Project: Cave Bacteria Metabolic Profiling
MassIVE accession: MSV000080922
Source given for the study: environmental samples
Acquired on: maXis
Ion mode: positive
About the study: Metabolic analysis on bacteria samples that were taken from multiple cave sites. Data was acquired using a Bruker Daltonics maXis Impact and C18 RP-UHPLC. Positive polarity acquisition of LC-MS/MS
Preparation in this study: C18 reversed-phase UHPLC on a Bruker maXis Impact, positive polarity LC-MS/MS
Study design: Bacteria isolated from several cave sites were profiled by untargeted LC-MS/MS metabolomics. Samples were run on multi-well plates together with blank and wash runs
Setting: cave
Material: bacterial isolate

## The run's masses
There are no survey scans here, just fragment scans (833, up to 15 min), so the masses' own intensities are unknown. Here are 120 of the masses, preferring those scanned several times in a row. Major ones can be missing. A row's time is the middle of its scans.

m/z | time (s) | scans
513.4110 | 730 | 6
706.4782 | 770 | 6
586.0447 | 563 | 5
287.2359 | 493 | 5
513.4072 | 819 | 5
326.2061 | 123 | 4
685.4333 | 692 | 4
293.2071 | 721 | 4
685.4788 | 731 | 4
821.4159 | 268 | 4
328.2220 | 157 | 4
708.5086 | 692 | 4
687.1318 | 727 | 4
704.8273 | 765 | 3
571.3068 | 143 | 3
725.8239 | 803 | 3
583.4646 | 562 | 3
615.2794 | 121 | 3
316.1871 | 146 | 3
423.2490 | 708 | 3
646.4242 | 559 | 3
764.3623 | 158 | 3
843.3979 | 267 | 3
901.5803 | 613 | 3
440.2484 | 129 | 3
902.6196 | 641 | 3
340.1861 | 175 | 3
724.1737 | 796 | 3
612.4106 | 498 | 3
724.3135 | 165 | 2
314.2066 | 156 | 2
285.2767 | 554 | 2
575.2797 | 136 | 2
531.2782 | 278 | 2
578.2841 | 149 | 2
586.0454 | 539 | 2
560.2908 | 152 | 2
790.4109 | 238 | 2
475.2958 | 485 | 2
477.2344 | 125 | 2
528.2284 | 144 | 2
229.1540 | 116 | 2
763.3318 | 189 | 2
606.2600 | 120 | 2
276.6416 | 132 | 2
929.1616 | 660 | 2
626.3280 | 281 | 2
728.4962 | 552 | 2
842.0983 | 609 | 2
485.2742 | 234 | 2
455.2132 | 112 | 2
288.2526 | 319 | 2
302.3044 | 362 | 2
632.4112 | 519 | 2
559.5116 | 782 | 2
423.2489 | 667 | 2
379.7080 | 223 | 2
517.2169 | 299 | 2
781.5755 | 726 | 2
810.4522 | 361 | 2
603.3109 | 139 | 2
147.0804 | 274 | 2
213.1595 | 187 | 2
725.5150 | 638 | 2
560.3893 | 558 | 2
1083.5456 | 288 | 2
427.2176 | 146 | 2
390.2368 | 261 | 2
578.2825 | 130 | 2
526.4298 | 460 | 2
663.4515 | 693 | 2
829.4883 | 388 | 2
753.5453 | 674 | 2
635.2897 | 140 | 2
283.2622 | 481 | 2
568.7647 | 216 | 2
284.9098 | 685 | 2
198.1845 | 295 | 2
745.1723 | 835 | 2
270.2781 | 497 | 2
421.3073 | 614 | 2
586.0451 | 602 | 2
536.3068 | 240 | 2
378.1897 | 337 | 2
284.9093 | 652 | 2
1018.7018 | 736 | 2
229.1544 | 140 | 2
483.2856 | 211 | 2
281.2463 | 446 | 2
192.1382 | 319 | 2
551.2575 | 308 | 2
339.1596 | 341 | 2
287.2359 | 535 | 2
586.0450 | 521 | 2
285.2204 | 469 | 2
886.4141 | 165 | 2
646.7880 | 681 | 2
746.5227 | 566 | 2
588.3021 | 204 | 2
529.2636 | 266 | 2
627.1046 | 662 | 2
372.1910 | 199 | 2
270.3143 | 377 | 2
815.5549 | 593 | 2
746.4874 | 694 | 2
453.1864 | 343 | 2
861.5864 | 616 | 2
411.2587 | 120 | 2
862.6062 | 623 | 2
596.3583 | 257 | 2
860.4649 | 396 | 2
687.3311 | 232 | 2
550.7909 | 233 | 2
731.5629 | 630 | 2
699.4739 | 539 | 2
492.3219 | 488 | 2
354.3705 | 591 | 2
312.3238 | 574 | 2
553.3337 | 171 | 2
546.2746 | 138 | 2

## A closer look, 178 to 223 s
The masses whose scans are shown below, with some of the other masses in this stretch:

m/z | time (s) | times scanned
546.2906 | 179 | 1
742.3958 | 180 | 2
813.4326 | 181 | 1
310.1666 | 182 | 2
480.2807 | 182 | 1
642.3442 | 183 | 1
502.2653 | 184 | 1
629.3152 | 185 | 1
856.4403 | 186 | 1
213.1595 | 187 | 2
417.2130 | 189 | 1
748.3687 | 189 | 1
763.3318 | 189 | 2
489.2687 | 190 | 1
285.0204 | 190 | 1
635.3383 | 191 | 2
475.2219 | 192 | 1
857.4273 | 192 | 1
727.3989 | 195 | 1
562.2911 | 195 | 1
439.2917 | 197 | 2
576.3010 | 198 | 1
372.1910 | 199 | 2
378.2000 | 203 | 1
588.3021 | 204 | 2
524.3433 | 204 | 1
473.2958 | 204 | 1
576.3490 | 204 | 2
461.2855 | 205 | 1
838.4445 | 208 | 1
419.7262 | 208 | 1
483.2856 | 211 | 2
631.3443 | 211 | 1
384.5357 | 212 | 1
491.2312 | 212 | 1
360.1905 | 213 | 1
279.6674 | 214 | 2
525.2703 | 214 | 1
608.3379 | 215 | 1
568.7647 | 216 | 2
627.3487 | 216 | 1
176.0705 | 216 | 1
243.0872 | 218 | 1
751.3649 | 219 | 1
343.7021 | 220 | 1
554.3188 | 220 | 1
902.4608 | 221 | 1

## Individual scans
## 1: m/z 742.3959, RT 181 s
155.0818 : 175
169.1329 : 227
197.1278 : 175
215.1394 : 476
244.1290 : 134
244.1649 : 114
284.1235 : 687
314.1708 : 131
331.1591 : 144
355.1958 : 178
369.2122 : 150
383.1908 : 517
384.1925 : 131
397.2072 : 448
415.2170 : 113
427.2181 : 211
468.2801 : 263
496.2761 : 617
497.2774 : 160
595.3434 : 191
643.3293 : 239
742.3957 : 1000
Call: Tentatively CCC(C)C(NC(=O)C(CCC(=O)O)NC(=O)CNC(=O)C1CCCN1C(=O)C(N)C(C)C)C(=O)NC(C(=O)NC(CCC(=O)O)C(=O)O)C(C)C or a related isomer (C33H55N7O12, [M+H]+).
Peak assignments: 155.0818 = C7H11N2O2+ | 169.1329 = C9H17N2O+ | 197.1278 = C10H17N2O2+ | 215.1394 = C10H19N2O3+ | 244.1649 = C11H22N3O3+ | 643.3293 = C28H47N6O11+ | 742.3957 = C33H56N7O12+ (precursor)

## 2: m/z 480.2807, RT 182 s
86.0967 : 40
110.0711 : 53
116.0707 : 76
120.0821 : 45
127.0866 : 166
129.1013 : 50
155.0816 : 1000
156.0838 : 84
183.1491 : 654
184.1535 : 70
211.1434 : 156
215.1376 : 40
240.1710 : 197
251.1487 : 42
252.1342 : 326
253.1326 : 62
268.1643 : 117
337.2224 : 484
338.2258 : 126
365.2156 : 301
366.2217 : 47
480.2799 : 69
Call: Tentatively CCC(C)C(NC(=O)C1CCCN1C(=O)CNC(=O)C1CCCN1)C(=O)N1CCCC1C(=O)O or a related isomer (C23H37N5O6, [M+H]+). Class: Polypeptides.
Peak assignments: 86.0967 = C5H12N+ | 110.0711 = C5H8N3+ | 116.0707 = C5H10NO2+ | 120.0821 = C8H10N+ | 127.0866 = C6H11N2O+ | 129.1013 = C6H13N2O+ | 155.0816 = C7H11N2O2+ | 183.1491 = C10H19N2O+ | 211.1434 = C11H19N2O2+ | 240.1710 = C12H22N3O2+ | 252.1342 = C12H18N3O3+ | 337.2224 = C17H29N4O3+ | 365.2156 = C18H29N4O4+ | 480.2799 = C23H38N5O6+ (precursor)

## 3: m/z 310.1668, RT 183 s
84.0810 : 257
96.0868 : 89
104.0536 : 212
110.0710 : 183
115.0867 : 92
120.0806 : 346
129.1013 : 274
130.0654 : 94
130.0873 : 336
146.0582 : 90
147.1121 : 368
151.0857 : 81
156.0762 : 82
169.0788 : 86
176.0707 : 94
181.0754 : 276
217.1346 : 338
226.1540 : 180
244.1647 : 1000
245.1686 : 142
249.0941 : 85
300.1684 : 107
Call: Low-mass fragments fit 115.0867 C5H11N2O+, 84.0810 C5H10N+.

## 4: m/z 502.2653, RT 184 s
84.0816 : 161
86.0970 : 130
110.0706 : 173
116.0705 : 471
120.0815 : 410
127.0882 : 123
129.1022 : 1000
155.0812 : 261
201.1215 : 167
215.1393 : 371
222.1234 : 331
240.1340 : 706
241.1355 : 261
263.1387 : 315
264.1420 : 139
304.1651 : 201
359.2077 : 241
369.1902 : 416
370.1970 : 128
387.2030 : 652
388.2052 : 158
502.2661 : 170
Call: Appears at about the same time as scan 2, and together they fit one molecule, C23H37N5O6, as [M+H]+ there and [M+Na]+ here. From this scan alone: Likely formula C25H35N5O6 ([M+H]+, ion C25H36N5O6+).
Peak assignments: 84.0816 = C5H10N+ | 86.0970 = C5H12N+ | 110.0706 = C5H8N3+ | 116.0705 = C5H10NO2+ | 120.0815 = C8H10N+ | 127.0882 = C6H11N2O+ | 129.1022 = C6H13N2O+ | 155.0812 = C7H11N2O2+ | 215.1393 = C10H19N2O3+ | 222.1234 = C11H16N3O2+ | 240.1340 = C11H18N3O3+ | 263.1387 = C14H19N2O3+ | 359.2077 = C19H27N4O3+ | 369.1902 = C20H25N4O3+ | 370.1970 = C17H28N3O6+ | 387.2030 = C20H27N4O4+ | 502.2661 = C25H36N5O6+ (precursor)
Possible structures for C25H35N5O6 [M+H]+ (probability): NCCCCC(NC(=O)C1CCC(=O)N1)C(=O)NC(Cc1ccccc1)C(=O)N1CCCC1C(=O)O (in silico) 0.20 | something else 0.80

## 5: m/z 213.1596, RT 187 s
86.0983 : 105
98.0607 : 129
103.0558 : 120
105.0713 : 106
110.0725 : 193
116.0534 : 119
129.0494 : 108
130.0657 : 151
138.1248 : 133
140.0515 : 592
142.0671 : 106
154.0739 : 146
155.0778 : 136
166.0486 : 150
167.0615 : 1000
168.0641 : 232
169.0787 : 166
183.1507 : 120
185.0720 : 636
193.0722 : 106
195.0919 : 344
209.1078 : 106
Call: The ion is C11H21N2O2+. This scan alone may not settle the call. Much of the strong signal is not assigned to this ion.

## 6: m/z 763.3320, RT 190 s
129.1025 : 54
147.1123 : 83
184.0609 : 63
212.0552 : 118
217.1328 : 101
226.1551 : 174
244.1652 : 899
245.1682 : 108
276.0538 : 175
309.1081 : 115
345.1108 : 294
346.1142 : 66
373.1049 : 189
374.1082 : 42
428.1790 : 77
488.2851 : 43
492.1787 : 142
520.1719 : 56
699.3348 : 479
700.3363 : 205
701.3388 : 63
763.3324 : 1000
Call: Best ion formula, uncertain: C35H51N6O11S+.
Peak assignments: 129.1025 = C6H13N2O+ | 147.1123 = C6H15N2O2+ | 217.1328 = C13H17N2O+ | 226.1551 = C11H20N3O2+ | 244.1652 = C11H22N3O3+ | 763.3324 = C35H51N6O11S+ (precursor)

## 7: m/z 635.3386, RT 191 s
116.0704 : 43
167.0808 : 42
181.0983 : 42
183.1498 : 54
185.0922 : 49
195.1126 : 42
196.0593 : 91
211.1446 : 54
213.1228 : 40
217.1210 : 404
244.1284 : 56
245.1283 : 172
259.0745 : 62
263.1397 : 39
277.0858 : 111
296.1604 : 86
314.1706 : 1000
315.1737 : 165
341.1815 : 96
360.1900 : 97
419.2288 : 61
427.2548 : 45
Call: Likely formula C30H46N6O9 ([M+H]+, ion C30H47N6O9+).
Peak assignments: 116.0704 = C5H10NO2+ | 167.0808 = C8H11N2O2+ | 181.0983 = C9H13N2O2+ | 183.1498 = C10H19N2O+ | 185.0922 = C8H13N2O3+ | 195.1126 = C10H15N2O2+ | 196.0593 = C9H10NO4+ | 211.1446 = C11H19N2O2+ | 213.1228 = C10H17N2O3+ | 244.1284 = C10H18N3O4+ | 245.1283 = C14H17N2O2+ | 296.1604 = C14H22N3O4+
Possible structures for C30H46N6O9 [M+H]+ (probability): CC(C)CC(NC(=O)C1CCCN1C(=O)C1CCC(=O)N1)C(=O)N1CCCC1C(=O)N1CCCC1C(=O)NC(C(=O)O)C(C)O (in silico) 0.10 | CCC(C)C(NC(=O)C1CCCN1C(=O)C1CCC(=O)N1)C(=O)N1CCCC1C(=O)N1CCCC1C(=O)NC(C(=O)O)C(C)O (in silico) 0.03 | something else 0.87

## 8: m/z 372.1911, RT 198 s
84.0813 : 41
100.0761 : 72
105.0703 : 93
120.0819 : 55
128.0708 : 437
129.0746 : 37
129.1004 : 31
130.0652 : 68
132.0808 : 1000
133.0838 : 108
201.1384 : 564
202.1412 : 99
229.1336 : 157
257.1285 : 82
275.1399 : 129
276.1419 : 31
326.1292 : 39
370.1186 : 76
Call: Best ion formula, uncertain: C20H26N3O4+.
Peak assignments: 84.0813 = C5H10N+ | 100.0761 = C5H10NO+ | 105.0703 = C8H9+ | 120.0819 = C8H10N+ | 128.0708 = C6H10NO2+ | 130.0652 = C9H8N+ | 132.0808 = C9H10N+ | 201.1384 = C13H17N2+ | 229.1336 = C14H17N2O+ | 257.1285 = C15H17N2O2+ | 275.1399 = C15H19N2O3+

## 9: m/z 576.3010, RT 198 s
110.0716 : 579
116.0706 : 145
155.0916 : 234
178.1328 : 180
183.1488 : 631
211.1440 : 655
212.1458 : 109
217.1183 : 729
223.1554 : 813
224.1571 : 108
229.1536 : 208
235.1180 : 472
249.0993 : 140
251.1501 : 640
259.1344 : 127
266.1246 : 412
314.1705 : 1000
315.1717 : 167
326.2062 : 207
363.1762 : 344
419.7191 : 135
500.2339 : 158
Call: Low-mass fragments fit 116.0706 C5H10NO2+.

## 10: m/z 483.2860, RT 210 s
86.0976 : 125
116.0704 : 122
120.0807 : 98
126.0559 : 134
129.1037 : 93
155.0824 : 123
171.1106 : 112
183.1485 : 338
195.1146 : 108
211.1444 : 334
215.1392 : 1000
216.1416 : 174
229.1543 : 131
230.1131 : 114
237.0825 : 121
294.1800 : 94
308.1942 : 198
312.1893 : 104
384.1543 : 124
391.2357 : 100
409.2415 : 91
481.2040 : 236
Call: Low-mass fragments fit 116.0704 C5H10NO2+, 86.0976 C5H12N+.

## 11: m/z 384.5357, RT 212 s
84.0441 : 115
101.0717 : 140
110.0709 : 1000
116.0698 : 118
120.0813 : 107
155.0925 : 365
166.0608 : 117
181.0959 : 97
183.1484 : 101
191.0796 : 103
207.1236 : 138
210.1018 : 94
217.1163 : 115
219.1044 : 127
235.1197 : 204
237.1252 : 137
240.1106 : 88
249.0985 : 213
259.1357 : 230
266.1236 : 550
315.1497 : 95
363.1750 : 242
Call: Low-mass fragments fit 116.0698 C5H10NO2+, 101.0717 C4H9N2O+.

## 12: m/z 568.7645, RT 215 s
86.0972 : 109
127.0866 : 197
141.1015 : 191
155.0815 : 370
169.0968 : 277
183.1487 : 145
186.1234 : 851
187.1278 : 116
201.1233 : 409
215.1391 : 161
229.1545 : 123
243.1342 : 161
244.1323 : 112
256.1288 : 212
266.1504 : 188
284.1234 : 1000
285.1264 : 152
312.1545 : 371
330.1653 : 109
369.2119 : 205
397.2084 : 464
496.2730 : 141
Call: Low-mass fragments fit 86.0972 C5H12N+.

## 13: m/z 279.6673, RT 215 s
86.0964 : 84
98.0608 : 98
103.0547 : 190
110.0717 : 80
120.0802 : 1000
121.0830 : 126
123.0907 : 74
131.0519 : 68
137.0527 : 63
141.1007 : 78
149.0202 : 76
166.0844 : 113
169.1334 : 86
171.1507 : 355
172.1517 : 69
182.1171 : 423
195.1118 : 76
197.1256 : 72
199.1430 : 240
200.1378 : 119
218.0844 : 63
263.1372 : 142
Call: Unknown.

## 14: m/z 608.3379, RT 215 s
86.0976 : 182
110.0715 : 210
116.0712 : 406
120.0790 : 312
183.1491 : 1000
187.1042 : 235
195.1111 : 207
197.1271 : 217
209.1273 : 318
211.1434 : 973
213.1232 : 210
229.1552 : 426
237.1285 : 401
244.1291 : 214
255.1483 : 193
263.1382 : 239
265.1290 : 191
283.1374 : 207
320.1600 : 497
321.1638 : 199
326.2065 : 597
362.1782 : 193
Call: Likely formula C28H45N7O8 ([M+H]+, ion C28H46N7O8+).
Peak assignments: 86.0976 = C5H12N+ | 110.0715 = C5H8N3+ | 116.0712 = C5H10NO2+ | 183.1491 = C10H19N2O+ | 209.1273 = C11H17N2O2+ | 211.1434 = C11H19N2O2+ | 213.1232 = C10H17N2O3+ | 229.1552 = C11H21N2O3+

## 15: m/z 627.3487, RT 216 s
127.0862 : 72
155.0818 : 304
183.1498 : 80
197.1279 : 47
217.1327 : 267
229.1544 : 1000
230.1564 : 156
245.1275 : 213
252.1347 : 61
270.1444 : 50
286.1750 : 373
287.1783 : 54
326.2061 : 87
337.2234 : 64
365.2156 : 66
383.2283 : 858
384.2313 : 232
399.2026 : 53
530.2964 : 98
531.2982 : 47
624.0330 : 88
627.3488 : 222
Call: [M+H]+ of C32H46N6O7; probably Isoleucine, L-prolyl-phenylalanyl-prolylglycyl-prolyl-, CCC(C)C(NC(=O)C1CCCN1C(=O)CNC(=O)C1CCCN1C(=O)C(Cc1ccccc1)NC(=O)C1CCCN1)C(=O)O or a near isomer. Class: Polypeptides.
Peak assignments: 127.0862 = C6H11N2O+ | 155.0818 = C7H11N2O2+ | 183.1498 = C10H19N2O+ | 197.1279 = C10H17N2O2+ | 217.1327 = C13H17N2O+ | 229.1544 = C11H21N2O3+ | 252.1347 = C12H18N3O3+ | 270.1444 = C12H20N3O4+ | 530.2964 = C27H40N5O6+ | 627.3488 = C32H47N6O7+ (precursor)

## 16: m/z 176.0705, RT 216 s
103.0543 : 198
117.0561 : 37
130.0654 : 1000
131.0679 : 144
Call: Likely Indole-3-acetic acid, O=C(O)Cc1c[nH]c2ccccc12 (C10H9NO2, [M+H]+). Class: Indoles and derivatives.
Peak assignments: 103.0543 = C8H7+ | 130.0654 = C9H8N+ indolylmethyl (quinolinium)
Possible structures for C10H9NO2 [M+H]+ (probability): Indole-3-acetic acid, O=C(O)Cc1c[nH]c2ccccc12 0.71 | something else 0.29

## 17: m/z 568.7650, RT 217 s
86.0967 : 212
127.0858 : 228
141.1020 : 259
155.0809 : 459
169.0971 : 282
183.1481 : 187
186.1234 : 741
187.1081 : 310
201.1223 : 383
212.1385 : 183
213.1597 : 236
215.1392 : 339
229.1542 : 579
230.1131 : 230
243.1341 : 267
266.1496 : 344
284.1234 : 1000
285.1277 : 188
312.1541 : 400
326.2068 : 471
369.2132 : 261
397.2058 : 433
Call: Low-mass fragments fit 86.0967 C5H12N+.

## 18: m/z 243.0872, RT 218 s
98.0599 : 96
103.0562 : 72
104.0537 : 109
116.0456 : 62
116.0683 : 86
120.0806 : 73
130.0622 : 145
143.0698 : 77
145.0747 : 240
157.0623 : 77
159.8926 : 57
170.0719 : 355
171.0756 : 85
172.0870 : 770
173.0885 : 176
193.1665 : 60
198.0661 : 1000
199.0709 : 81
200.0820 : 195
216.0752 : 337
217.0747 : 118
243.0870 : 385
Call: C12H10N4O2, [M+H]+: lumichrome or an isomer (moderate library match). Cc1cc2nc3[nH]c(=O)[nH]c(=O)c3nc2cc1C. Belongs to Organoheterocyclic compounds > Pteridines and derivatives.
Peak assignments: 103.0562 = C8H7+ | 145.0747 = C9H9N2+ | 170.0719 = C10H8N3+ | 172.0870 = C10H10N3+ | 198.0661 = C11H8N3O+ | 200.0820 = C11H10N3O+ | 216.0752 = C11H10N3O2+ | 217.0747 = C10H9N4O2+ | 243.0870 = C12H11N4O2+ (precursor)

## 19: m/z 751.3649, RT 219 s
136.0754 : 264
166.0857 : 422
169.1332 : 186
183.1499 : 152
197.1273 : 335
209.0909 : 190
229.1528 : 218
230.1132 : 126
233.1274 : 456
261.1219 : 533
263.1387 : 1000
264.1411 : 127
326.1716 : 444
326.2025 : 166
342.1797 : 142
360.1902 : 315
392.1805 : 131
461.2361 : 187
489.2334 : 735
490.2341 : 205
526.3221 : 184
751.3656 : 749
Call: [M+H]+ of C38H50N6O10; probably CC(C)C(NC(=O)C1CCCN1C(=O)C(N)Cc1ccc(O)cc1)C(=O)NC(CCC(=O)O)C(=O)N1CCCC1C(=O)NC(Cc1ccccc1)C(=O)O or a near isomer. Class: Carboxylic acids and derivatives.
Peak assignments: 136.0754 = C8H10NO+ | 166.0857 = C9H12NO2+ | 169.1332 = C9H17N2O+ | 183.1499 = C10H19N2O+ | 229.1528 = C11H21N2O3+ | 230.1132 = C9H16N3O4+ | 263.1387 = C14H19N2O3+ | 326.2025 = C11H28N5O6+ | 751.3656 = C38H51N6O10+ (precursor)

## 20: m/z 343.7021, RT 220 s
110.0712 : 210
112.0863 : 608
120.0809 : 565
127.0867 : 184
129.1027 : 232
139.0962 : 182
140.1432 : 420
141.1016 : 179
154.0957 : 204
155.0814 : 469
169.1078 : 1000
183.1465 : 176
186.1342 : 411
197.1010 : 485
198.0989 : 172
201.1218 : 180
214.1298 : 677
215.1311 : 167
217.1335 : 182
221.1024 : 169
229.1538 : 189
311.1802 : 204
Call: Low-mass fragments fit 140.1432 C9H18N+.

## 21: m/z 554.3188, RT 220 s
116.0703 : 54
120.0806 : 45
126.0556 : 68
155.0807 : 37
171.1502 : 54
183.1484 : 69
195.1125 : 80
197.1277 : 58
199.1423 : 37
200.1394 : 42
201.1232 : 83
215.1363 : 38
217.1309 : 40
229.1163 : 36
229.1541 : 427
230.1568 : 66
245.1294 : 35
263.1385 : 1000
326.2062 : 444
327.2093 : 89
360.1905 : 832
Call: Likely formula C26H43N5O8 ([M+H]+, ion C26H44N5O8+). Class: Polypeptides. This scan alone may not settle the call.
Peak assignments: 116.0703 = C5H10NO2+ | 120.0806 = C8H10N+ | 126.0556 = C6H8NO2+ | 171.1502 = C9H19N2O+ | 183.1484 = C10H19N2O+ | 195.1125 = C10H15N2O2+ | 197.1277 = C10H17N2O2+ | 200.1394 = C9H18N3O2+ | 201.1232 = C9H17N2O3+ | 229.1541 = C11H21N2O3+ | 263.1385 = C14H19N2O3+
Possible structures for C26H43N5O8 [M+H]+ (probability): CCC(C)C(NC(=O)C1CCCN1C(=O)C1CCCN1C(=O)C(NC(=O)C(N)CC(=O)O)C(C)CC)C(=O)O (in silico) 0.07 | CCC(C)C(NC(=O)C(N)CC(=O)O)C(=O)N1CCCC1C(=O)N1CCCC1C(=O)NC(CC(C)C)C(=O)O (in silico) 0.03 | something else 0.90

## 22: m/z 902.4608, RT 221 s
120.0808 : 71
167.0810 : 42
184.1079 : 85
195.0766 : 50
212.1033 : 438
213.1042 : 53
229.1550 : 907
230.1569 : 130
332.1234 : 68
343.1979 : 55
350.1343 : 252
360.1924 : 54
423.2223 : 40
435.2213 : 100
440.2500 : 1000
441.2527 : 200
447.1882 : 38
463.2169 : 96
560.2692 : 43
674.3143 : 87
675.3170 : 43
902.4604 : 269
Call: Likely formula C42H63N9O13 ([M+H]+, ion C42H64N9O13+). Class: Peptidomimetics.
Peak assignments: 120.0808 = C8H10N+ | 167.0810 = C8H11N2O2+ | 184.1079 = C8H14N3O2+ | 195.0766 = C9H11N2O3+ | 212.1033 = C9H14N3O3+ | 229.1550 = C11H21N2O3+ | 902.4604 = C42H64N9O13+ (precursor)
Possible structures for C42H63N9O13 [M+H]+ (probability): CCC(C)C(NC(=O)C1CCCN1C(=O)C(CC(N)=O)NC(=O)C1CCCN1C(=O)C(NC(=O)C(CC(=O)O)NC(=O)C(CO)NC(=O)C(N)Cc1ccccc1)C(C)CC)C(=O)O 0.14 | something else 0.86

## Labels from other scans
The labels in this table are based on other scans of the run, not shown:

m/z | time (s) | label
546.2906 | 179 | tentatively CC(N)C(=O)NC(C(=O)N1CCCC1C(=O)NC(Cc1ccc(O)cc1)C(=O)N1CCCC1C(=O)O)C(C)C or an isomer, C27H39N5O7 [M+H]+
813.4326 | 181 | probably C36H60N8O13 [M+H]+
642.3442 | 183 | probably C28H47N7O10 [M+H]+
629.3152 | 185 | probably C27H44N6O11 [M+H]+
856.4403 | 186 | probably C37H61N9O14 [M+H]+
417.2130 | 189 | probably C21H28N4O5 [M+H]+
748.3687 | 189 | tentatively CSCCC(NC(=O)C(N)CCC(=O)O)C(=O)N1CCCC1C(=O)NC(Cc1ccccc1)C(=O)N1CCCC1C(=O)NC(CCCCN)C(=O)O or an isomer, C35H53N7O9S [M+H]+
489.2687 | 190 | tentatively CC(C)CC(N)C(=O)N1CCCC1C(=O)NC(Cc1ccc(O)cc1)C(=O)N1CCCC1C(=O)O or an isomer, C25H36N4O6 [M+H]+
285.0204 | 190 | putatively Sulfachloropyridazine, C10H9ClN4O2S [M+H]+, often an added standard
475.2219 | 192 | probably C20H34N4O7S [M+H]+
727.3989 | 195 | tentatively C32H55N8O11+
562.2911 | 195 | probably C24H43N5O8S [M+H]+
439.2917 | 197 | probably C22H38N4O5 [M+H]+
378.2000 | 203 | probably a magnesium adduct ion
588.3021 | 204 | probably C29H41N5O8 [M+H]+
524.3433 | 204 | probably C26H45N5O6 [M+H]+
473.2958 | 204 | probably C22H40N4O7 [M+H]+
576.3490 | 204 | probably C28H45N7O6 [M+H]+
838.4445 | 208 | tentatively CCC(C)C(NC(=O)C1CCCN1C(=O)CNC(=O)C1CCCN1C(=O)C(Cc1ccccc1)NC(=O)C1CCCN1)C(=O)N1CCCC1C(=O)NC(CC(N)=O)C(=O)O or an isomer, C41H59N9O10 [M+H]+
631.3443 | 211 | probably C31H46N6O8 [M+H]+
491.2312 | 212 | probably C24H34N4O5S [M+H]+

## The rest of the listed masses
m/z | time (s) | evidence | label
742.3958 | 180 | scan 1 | tentatively CCC(C)C(NC(=O)C(CCC(=O)O)NC(=O)CNC(=O)C1CCCN1C(=O)C(N)C(C)C)C(=O)NC(C(=O)NC(CCC(=O)O)C(=O)O)C(C)C or an isomer, C33H55N7O12 [M+H]+
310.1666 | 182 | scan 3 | unknown
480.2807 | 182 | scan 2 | tentatively CCC(C)C(NC(=O)C1CCCN1C(=O)CNC(=O)C1CCCN1)C(=O)N1CCCC1C(=O)O or an isomer, C23H37N5O6 [M+H]+
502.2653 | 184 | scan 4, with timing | probably C25H35N5O6 [M+H]+, though it may just be [M+Na]+ of the molecule that gives 480.2807 (C23H37N5O6)
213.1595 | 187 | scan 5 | probably C11H21N2O2+ (the spectrum may be mixed)
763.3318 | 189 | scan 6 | tentatively C35H51N6O11S+
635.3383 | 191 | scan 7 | probably C30H46N6O9 [M+H]+
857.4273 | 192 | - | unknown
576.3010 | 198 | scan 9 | unknown
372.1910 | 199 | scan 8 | tentatively C20H26N3O4+
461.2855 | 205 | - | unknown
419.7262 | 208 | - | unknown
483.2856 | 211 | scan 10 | unknown
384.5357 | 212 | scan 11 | unknown
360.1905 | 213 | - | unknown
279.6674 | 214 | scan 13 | unknown
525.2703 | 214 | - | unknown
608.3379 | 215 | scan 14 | probably C28H45N7O8 [M+H]+
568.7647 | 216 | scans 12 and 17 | unknown
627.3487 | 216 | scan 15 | likely Isoleucine, L-prolyl-phenylalanyl-prolylglycyl-prolyl- or an isomer, C32H46N6O7 [M+H]+
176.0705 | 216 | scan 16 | likely Indole-3-acetic acid, C10H9NO2 [M+H]+
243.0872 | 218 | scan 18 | tentatively lumichrome or an isomer, C12H10N4O2 [M+H]+
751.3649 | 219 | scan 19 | likely CC(C)C(NC(=O)C1CCCN1C(=O)C(N)Cc1ccc(O)cc1)C(=O)NC(CCC(=O)O)C(=O)N1CCCC1C(=O)NC(Cc1ccccc1)C(=O)O or an isomer, C38H50N6O10 [M+H]+
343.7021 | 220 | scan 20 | unknown
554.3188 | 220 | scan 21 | probably C26H43N5O8 [M+H]+
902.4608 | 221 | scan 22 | probably C42H63N9O13 [M+H]+